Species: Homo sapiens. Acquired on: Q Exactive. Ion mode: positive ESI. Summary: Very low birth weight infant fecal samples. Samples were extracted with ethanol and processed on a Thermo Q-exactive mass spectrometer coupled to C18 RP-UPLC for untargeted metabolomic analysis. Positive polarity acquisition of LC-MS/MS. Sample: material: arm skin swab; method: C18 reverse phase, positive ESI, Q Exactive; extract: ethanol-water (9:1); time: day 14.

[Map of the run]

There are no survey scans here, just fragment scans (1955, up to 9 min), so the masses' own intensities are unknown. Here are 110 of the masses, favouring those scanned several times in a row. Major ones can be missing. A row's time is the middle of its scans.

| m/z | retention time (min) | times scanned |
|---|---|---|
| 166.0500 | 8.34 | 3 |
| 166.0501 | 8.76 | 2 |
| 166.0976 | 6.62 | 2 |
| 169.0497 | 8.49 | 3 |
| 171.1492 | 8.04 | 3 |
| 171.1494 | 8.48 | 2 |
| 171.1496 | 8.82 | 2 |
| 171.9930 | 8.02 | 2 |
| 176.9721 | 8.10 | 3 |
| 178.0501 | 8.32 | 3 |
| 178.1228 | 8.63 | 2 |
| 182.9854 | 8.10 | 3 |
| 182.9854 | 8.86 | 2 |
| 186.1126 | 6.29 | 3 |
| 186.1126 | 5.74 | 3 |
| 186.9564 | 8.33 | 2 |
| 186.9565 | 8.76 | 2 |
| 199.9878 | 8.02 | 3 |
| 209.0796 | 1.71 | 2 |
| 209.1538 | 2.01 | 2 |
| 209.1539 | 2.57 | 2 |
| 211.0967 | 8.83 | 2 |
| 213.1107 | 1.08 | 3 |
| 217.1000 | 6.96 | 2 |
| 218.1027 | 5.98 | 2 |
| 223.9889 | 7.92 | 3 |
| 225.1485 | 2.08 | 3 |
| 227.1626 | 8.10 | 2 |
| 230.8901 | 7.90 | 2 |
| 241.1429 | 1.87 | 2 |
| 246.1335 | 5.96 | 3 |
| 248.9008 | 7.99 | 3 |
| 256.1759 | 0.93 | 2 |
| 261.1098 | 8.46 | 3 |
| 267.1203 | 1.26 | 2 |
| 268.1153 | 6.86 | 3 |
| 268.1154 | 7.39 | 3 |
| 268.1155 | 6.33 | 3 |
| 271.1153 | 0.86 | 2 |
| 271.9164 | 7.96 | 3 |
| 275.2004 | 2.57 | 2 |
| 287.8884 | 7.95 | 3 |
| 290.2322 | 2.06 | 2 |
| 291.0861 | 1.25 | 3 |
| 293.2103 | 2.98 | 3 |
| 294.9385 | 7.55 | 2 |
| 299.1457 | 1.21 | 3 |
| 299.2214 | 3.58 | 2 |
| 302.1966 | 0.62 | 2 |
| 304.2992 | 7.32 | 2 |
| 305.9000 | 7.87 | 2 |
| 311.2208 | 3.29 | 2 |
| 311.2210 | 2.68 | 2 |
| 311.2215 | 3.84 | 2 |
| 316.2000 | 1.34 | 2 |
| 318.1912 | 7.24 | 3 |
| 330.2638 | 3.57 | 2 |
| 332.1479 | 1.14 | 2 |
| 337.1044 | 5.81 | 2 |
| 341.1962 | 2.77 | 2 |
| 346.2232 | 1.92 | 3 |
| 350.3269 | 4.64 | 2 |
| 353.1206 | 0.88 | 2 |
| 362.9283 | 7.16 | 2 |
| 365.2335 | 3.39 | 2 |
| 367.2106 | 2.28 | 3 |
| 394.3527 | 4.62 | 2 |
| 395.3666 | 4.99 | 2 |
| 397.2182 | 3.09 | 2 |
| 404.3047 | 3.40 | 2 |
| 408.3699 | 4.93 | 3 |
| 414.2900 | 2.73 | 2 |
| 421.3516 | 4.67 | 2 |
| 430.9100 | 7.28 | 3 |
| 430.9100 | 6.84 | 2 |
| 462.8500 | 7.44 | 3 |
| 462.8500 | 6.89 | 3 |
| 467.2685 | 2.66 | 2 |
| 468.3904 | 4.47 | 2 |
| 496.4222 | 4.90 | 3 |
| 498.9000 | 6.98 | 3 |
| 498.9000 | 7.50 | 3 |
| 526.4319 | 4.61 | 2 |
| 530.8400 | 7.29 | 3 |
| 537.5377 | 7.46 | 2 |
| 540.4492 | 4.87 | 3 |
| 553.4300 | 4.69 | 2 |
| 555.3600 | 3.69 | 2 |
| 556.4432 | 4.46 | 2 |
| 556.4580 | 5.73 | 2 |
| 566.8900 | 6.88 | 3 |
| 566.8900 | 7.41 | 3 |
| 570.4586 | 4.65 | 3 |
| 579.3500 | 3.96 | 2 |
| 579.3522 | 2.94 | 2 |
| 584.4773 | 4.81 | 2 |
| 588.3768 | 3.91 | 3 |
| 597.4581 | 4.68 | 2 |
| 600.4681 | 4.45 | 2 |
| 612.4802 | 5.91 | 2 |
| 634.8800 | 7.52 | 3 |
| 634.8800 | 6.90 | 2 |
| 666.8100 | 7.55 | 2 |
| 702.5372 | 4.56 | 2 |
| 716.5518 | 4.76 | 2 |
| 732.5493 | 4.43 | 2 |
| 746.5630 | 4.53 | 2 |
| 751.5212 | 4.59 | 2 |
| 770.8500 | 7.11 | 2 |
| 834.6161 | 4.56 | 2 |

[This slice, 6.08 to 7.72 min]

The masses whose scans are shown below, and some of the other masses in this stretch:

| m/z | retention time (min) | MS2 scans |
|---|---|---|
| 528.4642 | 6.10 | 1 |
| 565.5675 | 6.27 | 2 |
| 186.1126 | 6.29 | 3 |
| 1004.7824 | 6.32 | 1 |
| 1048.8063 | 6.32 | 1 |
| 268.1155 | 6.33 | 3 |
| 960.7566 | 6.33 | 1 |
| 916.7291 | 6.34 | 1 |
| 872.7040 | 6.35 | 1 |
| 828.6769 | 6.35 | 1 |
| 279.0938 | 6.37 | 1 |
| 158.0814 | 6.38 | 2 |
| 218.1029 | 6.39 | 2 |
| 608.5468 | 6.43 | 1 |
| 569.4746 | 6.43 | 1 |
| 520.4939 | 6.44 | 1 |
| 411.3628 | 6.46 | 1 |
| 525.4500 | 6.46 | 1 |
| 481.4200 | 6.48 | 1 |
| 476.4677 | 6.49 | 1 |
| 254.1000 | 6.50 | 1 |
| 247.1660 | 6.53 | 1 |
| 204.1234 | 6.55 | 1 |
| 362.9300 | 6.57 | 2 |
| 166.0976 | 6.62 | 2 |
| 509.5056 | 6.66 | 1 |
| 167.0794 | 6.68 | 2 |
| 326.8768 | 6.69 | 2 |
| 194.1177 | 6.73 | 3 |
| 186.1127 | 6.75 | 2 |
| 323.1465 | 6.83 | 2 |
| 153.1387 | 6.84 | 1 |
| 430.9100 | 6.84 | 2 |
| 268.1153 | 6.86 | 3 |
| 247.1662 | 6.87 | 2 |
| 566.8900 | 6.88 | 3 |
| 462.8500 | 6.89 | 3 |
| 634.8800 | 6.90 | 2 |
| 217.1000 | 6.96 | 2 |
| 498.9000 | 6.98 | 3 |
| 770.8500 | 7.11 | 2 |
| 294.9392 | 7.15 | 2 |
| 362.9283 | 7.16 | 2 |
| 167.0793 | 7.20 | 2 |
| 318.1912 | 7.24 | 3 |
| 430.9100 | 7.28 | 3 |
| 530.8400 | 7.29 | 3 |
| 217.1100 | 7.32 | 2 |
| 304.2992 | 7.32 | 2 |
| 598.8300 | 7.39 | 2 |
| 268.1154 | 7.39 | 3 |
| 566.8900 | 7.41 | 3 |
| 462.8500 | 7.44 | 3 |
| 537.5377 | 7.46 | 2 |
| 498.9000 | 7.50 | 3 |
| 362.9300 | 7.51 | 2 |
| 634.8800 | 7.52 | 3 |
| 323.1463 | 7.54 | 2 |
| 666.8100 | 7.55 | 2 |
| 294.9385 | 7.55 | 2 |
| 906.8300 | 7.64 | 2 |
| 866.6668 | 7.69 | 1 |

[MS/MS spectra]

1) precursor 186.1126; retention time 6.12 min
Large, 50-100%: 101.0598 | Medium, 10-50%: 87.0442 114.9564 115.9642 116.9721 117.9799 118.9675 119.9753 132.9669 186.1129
Best ion formula, uncertain: C9H16NO3+. Much of the strong signal is not assigned to this ion.

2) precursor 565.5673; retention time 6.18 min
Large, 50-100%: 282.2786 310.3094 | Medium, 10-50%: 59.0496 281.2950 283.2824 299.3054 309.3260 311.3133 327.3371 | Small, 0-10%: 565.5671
[M+H]+ of C36H72N2O2; probably N-[2-(hexadecanoylamino)ethyl]octadecanamide, CCCCCCCCCCCCCCCCCC(=O)NCCNC(=O)CCCCCCCCCCCCCCC or a near isomer. Confidence 0.73. Likely class: Fatty Acyls.
Assigned peaks: 59.0496 = C3H7O+ | 281.2950 = C18H37N2+ | 282.2786 = C18H36NO+ | 299.3054 = C18H39N2O+ | 309.3260 = C20H41N2+ | 310.3094 = C20H40NO+ | 327.3371 = C20H43N2O+ | 565.5671 = C36H73N2O2+ precursor

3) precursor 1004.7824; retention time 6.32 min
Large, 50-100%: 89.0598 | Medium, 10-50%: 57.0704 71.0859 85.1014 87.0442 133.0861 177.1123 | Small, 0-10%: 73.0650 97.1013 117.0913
Fragments with one fitting formula: 97.1013 C7H13+, 89.0598 C4H9O2+, 87.0442 C4H7O2+, 85.1014 C6H13+, 71.0859 C5H11+, 57.0704 C4H9+. No confident formula. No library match.

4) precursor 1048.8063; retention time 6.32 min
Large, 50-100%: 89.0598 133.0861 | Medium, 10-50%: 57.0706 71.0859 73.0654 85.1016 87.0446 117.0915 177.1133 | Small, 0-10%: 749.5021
Fragments with one fitting formula: 89.0598 C4H9O2+, 87.0446 C4H7O2+, 85.1016 C6H13+, 73.0654 C4H9O+, 71.0859 C5H11+, 57.0706 C4H9+. No confident formula. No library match.

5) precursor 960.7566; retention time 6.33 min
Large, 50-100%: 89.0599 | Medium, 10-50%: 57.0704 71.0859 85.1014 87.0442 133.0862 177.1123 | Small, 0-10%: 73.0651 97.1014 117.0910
C50H106NO15+; most likely C50H102O15 as [M+NH4]+. No structure assigned. Confidence 0.89.
Chance of each structure for C50H102O15 [M+NH4]+: CCCCCCCCCCCCCCCCCCCCCCOCCOCCOCCOCCOCCOCCOCCOCCOCCOCCOCCOCCOCCOCCO (in silico): 0.15 | other: 0.85
Assigned peaks: 57.0704 = C4H9+ | 71.0859 = C5H11+ | 73.0651 = C4H9O+ | 85.1014 = C6H13+ | 87.0442 = C4H7O2+ | 89.0599 = C4H9O2+ | 97.1014 = C7H13+ | 117.0910 = C6H13O2+ | 133.0862 = C6H13O3+ | 177.1123 = C8H17O4+

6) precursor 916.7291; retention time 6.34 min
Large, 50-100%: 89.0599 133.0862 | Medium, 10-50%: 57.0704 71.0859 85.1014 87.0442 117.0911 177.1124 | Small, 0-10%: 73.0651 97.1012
Fragments with one fitting formula: 97.1012 C7H13+, 89.0599 C4H9O2+, 87.0442 C4H7O2+, 85.1014 C6H13+, 71.0859 C5H11+, 57.0704 C4H9+. No confident formula. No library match.

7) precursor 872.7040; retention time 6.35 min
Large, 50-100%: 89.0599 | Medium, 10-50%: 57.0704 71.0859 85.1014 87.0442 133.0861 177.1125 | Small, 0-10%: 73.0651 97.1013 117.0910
C46H98NO13+; most likely C46H94O13 as [M+NH4]+. No structure assigned. Confidence 0.89.
Chance of each structure for C46H94O13 [M+NH4]+: CCCCCCCCCCCCCCCCCCCCCCOCCOCCOCCOCCOCCOCCOCCOCCOCCOCCOCCOCCO (in silico): 0.06 | CCCCCCCCCCCCCCCCOCC(C)OCC(C)OCC(C)OCC(C)OCC(C)OCC(C)OCCOCCOCCOCCOCCOCCO (in silico): 0.06 | other: 0.88
Assigned peaks: 57.0704 = C4H9+ | 71.0859 = C5H11+ | 73.0651 = C4H9O+ | 85.1014 = C6H13+ | 87.0442 = C4H7O2+ | 97.1013 = C7H13+ | 117.0910 = C6H13O2+

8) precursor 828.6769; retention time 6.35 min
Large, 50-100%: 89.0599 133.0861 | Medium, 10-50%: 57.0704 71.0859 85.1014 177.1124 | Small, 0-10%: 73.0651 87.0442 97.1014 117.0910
Best ion formula, uncertain: C44H94NO12+. Confidence 0.69.
Chance of each structure for C44H90O12 [M+NH4]+: CCCCCCCCCCCCCCCCCCCCCCOCCOCCOCCOCCOCCOCCOCCOCCOCCOCCOCCO (in silico): 0.17 | other: 0.83
Assigned peaks: 57.0704 = C4H9+ | 71.0859 = C5H11+ | 73.0651 = C4H9O+ | 85.1014 = C6H13+ | 87.0442 = C4H7O2+ | 97.1014 = C7H13+ | 117.0910 = C6H13O2+

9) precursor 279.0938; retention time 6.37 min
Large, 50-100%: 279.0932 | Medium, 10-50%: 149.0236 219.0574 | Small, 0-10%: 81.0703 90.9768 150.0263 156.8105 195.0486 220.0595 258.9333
Best ion formula, uncertain: C18H16OP+. A better scan would help confirm this.

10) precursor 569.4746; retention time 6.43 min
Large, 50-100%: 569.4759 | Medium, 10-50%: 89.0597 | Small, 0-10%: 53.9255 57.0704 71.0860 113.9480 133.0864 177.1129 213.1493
[M+Na]+ of C32H66O6; a weak lead is 2-[2-[2-[2-(2-docosoxyethoxy)ethoxy]ethoxy]ethoxy]ethanol, CCCCCCCCCCCCCCCCCCCCCCOCCOCCOCCOCCOCCO or something close to it. A better scan would help confirm this. Confidence 0.54.
Assigned peaks: 57.0704 = C4H9+ | 71.0860 = C5H11+ | 213.1493 = C12H21O3+ | 569.4759 = C32H66NaO6+ precursor

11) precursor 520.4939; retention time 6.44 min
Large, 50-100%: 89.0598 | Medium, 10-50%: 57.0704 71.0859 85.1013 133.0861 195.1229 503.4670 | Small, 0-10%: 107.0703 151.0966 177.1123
[M+NH4]+ of C30H62O5; a weak lead is 2-[2-[2-(2-docosoxyethoxy)ethoxy]ethoxy]ethanol, CCCCCCCCCCCCCCCCCCCCCCOCCOCCOCCOCCO or something close to it. Confidence 0.58. Likely class: Organooxygen compounds.
Assigned peaks: 57.0704 = C4H9+ | 71.0859 = C5H11+ | 85.1013 = C6H13+ | 107.0703 = C4H11O3+ | 151.0966 = C6H15O4+ | 195.1229 = C8H19O5+ | 503.4670 = C30H63O5+ (loss of NH3)

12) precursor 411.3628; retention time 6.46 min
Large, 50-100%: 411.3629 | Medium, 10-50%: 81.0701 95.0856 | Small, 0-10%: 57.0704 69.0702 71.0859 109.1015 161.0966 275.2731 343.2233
Best ion formula, uncertain: C29H47O+. Confidence 0.75.
Chance of each structure for C29H46O [M+H]+: CC(C)CCCC(C)C1CCC2C3C=CC4=CC(=O)C(C)C(C)C4(C)C3CCC12C: 0.05 | CC1=C(O)C=C2C=CC3C4CCC(C(C)CCCC(C)C)C4(C)CCC3C2(C)C1C: 0.03 | Stigmasta-3,5-dien-7-one, CCC(CCC(C)C1CCC2C3C(=O)C=C4C=CCCC4(C)C3CCC12C)C(C)C: 0.03 | other: 0.89
Assigned peaks: 57.0704 = C4H9+ | 69.0702 = C5H9+ | 71.0859 = C5H11+ | 81.0701 = C6H9+ | 95.0856 = C7H11+ | 109.1015 = C8H13+ | 161.0966 = C11H13O+ | 275.2731 = C20H35+ (loss of C9H12O) | 411.3629 = C29H47O+ precursor

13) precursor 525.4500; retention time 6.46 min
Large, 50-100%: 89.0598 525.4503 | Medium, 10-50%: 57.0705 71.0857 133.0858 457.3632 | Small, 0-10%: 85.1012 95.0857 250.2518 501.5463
Appears at about the same time as scan 11, and the two masses fit one molecule, C30H62O5, as [M+NH4]+ there and [M+Na]+ here. [M+Na]+ of C30H62O5; a weak lead is 2-[2-[2-(2-docosoxyethoxy)ethoxy]ethoxy]ethanol, CCCCCCCCCCCCCCCCCCCCCCOCCOCCOCCOCCO or something close to it. Another ion of the same compound would help confirm this. Confidence 0.52.
Assigned peaks: 57.0705 = C4H9+ | 71.0857 = C5H11+ | 85.1012 = C6H13+ | 95.0857 = C7H11+ | 525.4503 = C30H62NaO5+ precursor

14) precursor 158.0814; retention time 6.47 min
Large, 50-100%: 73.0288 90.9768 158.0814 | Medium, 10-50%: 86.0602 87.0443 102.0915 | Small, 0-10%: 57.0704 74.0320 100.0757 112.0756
Best ion formula, uncertain: C7H12NO3+. Confidence 0.81.
Assigned peaks: 57.0704 = C4H9+ (loss of C3H3NO3) | 73.0288 = C3H5O2+ (loss of C4H7NO) | 86.0602 = C4H8NO+ (loss of C3H4O2) | 87.0443 = C4H7O2+ (loss of C3H5NO) | 102.0915 = C5H12NO+ (loss of C2O2) | 158.0814 = C7H12NO3+ precursor

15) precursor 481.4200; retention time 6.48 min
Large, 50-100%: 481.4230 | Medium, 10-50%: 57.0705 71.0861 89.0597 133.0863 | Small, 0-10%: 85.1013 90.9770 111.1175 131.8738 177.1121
C28H58NaO4+; most likely C28H58O4 as [M+Na]+. No structure assigned. Confidence 0.88. Likely class: Organooxygen compounds.
Chance of each structure for C28H58O4 [M+Na]+: 2-[2-(2-docosoxyethoxy)ethoxy]ethanol, CCCCCCCCCCCCCCCCCCCCCCOCCOCCOCCO: 0.44 | 1-[2-[2-(2-decoxyethoxy)ethoxy]ethoxy]dodecane, CCCCCCCCCCCCOCCOCCOCCOCCCCCCCCCC: 0.04 | other: 0.52
Assigned peaks: 57.0705 = C4H9+ | 71.0861 = C5H11+ | 85.1013 = C6H13+ | 111.1175 = C8H15+ | 481.4230 = C28H58NaO4+ precursor

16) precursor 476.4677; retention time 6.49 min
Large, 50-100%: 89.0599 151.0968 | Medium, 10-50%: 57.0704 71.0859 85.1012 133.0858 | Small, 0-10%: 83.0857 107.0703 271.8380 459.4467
Elutes with scan 15, and the two masses fit one molecule, C28H58O4, as [M+Na]+ there and [M+NH4]+ here. [M+NH4]+ of C28H58O4; a weak lead is 2-[2-(2-docosoxyethoxy)ethoxy]ethanol, CCCCCCCCCCCCCCCCCCCCCCOCCOCCOCCO or something close to it. Confidence 0.67.
Assigned peaks: 57.0704 = C4H9+ | 71.0859 = C5H11+ | 83.0857 = C6H11+ | 85.1012 = C6H13+ | 107.0703 = C4H11O3+ | 151.0968 = C6H15O4+

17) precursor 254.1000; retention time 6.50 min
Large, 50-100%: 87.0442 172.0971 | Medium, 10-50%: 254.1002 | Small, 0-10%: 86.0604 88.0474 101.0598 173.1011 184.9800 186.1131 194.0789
Tentatively 2-[acetyl(2-acetyloxyethyl)amino]ethyl acetate, CC(=O)OCCN(CCOC(C)=O)C(C)=O (C10H17NO5, [M+Na]+). Confidence 0.65. Likely class: Carboxylic acids and derivatives.
Chance of each structure for C10H17NO5 [M+Na]+: 2-[acetyl(2-acetyloxyethyl)amino]ethyl acetate, CC(=O)OCCN(CCOC(C)=O)C(C)=O: 0.65 | other: 0.35
Assigned peaks: 87.0442 = C4H7O2+ (loss of C6H10NNaO3) | 172.0971 = C8H14NO3+ (loss of C2H3NaO2) | 194.0789 = C8H13NNaO3+ (loss of C2H4O2) | 254.1002 = C10H17NNaO5+ precursor

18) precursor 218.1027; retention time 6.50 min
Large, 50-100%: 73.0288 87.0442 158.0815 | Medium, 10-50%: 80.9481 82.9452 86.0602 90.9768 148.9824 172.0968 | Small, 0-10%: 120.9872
C9H16NO5+; most likely C9H15NO5 as [M+H]+. No structure assigned. Confidence 0.82.
Chance of each structure for C9H15NO5 [M+H]+: 2-[2-acetyloxyethyl(formyl)amino]ethyl acetate, CC(=O)OCCN(C=O)CCOC(C)=O: 0.11 | other: 0.89
Assigned peaks: 73.0288 = C3H5O2+ (loss of C6H11NO3) | 86.0602 = C4H8NO+ (loss of C5H8O4) | 87.0442 = C4H7O2+ (loss of C5H9NO3) | 158.0815 = C7H12NO3+ (loss of C2H4O2) | 172.0968 = C8H14NO3+ (loss of CH2O2)

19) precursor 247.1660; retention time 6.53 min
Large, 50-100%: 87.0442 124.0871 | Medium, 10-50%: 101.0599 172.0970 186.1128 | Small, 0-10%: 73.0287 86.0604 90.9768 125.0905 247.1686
Best ion formula, uncertain: C12H19N6+. The call may need more than this one scan. Much of the strong signal is not assigned to this ion.

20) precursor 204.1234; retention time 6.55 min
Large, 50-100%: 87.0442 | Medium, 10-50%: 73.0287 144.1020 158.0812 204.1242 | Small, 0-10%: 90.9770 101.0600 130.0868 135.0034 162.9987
Best ion formula, uncertain: C9H18NO4+. Confidence 0.74.
Assigned peaks: 73.0287 = C3H5O2+ (loss of C6H13NO2) | 87.0442 = C4H7O2+ (loss of C5H11NO2) | 130.0868 = C6H12NO2+ (loss of C3H6O2) | 144.1020 = C7H14NO2+ (loss of C2H4O2) | 158.0812 = C7H12NO3+ (loss of C2H6O) | 204.1242 = C9H18NO4+ precursor

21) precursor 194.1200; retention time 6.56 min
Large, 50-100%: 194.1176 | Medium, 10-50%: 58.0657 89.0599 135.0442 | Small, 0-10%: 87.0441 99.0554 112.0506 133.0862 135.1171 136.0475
C11H16NO2+; most likely C11H15NO2 as [M+H]+. No structure assigned. Confidence 0.82.
Chance of each structure for C11H15NO2 [M+H]+: Butyl 4-aminobenzoate, CCCCOC(=O)c1ccc(N)cc1: 0.20 | pentyl pyridine-4-carboxylate, CCCCCOC(=O)c1ccncc1: 0.04 | other: 0.76
Assigned peaks: 58.0657 = C3H8N+ (loss of C8H8O2) | 87.0441 = C4H7O2+ (loss of C7H9N) | 135.0442 = C8H7O2+ (loss of C3H9N) | 135.1171 = C10H15+ (loss of CHNO2) | 194.1176 = C11H16NO2+ precursor

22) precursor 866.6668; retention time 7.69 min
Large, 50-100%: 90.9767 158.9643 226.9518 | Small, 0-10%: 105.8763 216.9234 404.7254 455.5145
Ion formula C48H93NNaO10+; adduct and structure open. Another ion of the same compound would help confirm this. Much of the strong signal is not assigned to this ion.

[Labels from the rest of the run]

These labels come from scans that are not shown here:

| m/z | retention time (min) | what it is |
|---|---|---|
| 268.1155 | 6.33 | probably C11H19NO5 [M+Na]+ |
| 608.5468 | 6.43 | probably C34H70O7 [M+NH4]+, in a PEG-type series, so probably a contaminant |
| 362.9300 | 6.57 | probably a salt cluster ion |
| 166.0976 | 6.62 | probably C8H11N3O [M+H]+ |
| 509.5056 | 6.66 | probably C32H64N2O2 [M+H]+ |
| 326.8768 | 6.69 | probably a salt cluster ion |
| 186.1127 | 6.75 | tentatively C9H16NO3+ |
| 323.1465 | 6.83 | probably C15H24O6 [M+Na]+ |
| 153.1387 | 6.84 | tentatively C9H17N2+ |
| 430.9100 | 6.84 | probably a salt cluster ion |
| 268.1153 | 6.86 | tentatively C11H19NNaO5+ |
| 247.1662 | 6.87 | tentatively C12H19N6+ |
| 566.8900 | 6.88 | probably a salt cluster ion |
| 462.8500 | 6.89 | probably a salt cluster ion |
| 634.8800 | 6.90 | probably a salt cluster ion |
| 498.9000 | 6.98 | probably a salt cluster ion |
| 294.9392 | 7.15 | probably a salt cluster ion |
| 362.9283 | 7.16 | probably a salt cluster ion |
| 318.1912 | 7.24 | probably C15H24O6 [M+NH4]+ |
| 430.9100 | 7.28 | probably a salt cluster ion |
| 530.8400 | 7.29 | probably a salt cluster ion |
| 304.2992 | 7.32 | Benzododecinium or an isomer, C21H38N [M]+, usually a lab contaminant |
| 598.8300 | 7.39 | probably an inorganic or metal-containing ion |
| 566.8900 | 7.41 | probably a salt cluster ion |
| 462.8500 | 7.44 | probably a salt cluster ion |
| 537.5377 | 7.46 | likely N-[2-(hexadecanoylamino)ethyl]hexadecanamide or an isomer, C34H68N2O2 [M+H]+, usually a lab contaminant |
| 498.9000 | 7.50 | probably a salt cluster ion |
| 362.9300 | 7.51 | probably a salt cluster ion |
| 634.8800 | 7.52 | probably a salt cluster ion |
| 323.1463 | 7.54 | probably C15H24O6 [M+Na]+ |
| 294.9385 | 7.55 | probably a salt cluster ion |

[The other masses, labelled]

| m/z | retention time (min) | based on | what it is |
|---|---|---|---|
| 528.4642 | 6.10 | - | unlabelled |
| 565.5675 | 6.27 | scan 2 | likely N-[2-(hexadecanoylamino)ethyl]octadecanamide or an isomer, C36H72N2O2 [M+H]+, usually a lab contaminant |
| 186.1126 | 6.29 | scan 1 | tentatively C9H16NO3+ (the spectrum may be mixed) |
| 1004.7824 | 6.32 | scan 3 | unlabelled |
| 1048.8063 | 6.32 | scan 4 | unlabelled |
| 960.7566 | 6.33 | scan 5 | probably C50H102O15 [M+NH4]+ |
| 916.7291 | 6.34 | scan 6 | unlabelled |
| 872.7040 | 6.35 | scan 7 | probably C46H94O13 [M+NH4]+ |
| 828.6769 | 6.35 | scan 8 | tentatively C44H94NO12+ |
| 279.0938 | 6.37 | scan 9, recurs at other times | tentatively C18H16OP+ (perhaps background, or a peak's tail) |
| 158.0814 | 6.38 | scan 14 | tentatively C7H12NO3+ |
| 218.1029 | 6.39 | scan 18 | probably C9H15NO5 [M+H]+ |
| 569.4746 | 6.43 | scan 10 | tentatively 2-[2-[2-[2-(2-docosoxyethoxy)ethoxy]ethoxy]ethoxy]ethanol or an isomer, C32H66O6 [M+Na]+, usually a lab contaminant |
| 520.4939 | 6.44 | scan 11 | tentatively 2-[2-[2-(2-docosoxyethoxy)ethoxy]ethoxy]ethanol or an isomer, C30H62O5 [M+NH4]+, usually a lab contaminant |
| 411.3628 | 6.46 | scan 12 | tentatively C29H47O+ |
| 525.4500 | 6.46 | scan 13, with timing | probably [M+Na]+ of the molecule that gives 520.4939 (C30H62O5), usually a lab contaminant |
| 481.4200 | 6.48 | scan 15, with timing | probably [M+Na]+ of the molecule that gives 476.4677 (tentatively 2-[2-(2-docosoxyethoxy)ethoxy]ethanol or an isomer), usually a lab contaminant |
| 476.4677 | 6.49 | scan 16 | tentatively 2-[2-(2-docosoxyethoxy)ethoxy]ethanol or an isomer, C28H58O4 [M+NH4]+, usually a lab contaminant |
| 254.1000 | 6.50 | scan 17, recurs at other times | tentatively 2-[acetyl(2-acetyloxyethyl)amino]ethyl acetate, C10H17NO5 [M+Na]+, usually a lab contaminant (perhaps background, or a peak's tail) |
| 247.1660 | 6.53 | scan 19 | tentatively C12H19N6+ (the spectrum may be mixed) |
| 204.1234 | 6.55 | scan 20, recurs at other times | tentatively C9H18NO4+ (perhaps background, or a peak's tail) |
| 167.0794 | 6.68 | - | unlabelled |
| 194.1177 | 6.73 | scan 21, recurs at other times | probably C11H15NO2 [M+H]+ (perhaps background, or a peak's tail) |
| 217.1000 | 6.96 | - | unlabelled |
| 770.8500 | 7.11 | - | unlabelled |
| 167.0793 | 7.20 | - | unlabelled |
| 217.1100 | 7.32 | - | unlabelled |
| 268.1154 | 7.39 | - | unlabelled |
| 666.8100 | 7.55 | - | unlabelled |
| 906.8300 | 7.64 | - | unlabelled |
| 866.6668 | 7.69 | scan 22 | probably C48H93NNaO10+ (the spectrum may be mixed) |

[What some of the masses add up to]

- At 6.44 min, 2 masses probably come from one molecule, tentatively 2-[2-[2-(2-docosoxyethoxy)ethoxy]ethoxy]ethanol or an isomer (C30H62O5), usually a lab contaminant: 520.4939 [M+NH4]+ and 525.4500 [M+Na]+.
- At 6.49 min, 2 masses probably come from one molecule, tentatively 2-[2-(2-docosoxyethoxy)ethoxy]ethanol or an isomer (C28H58O4), usually a lab contaminant: 476.4677 [M+NH4]+ and 481.4200 [M+Na]+.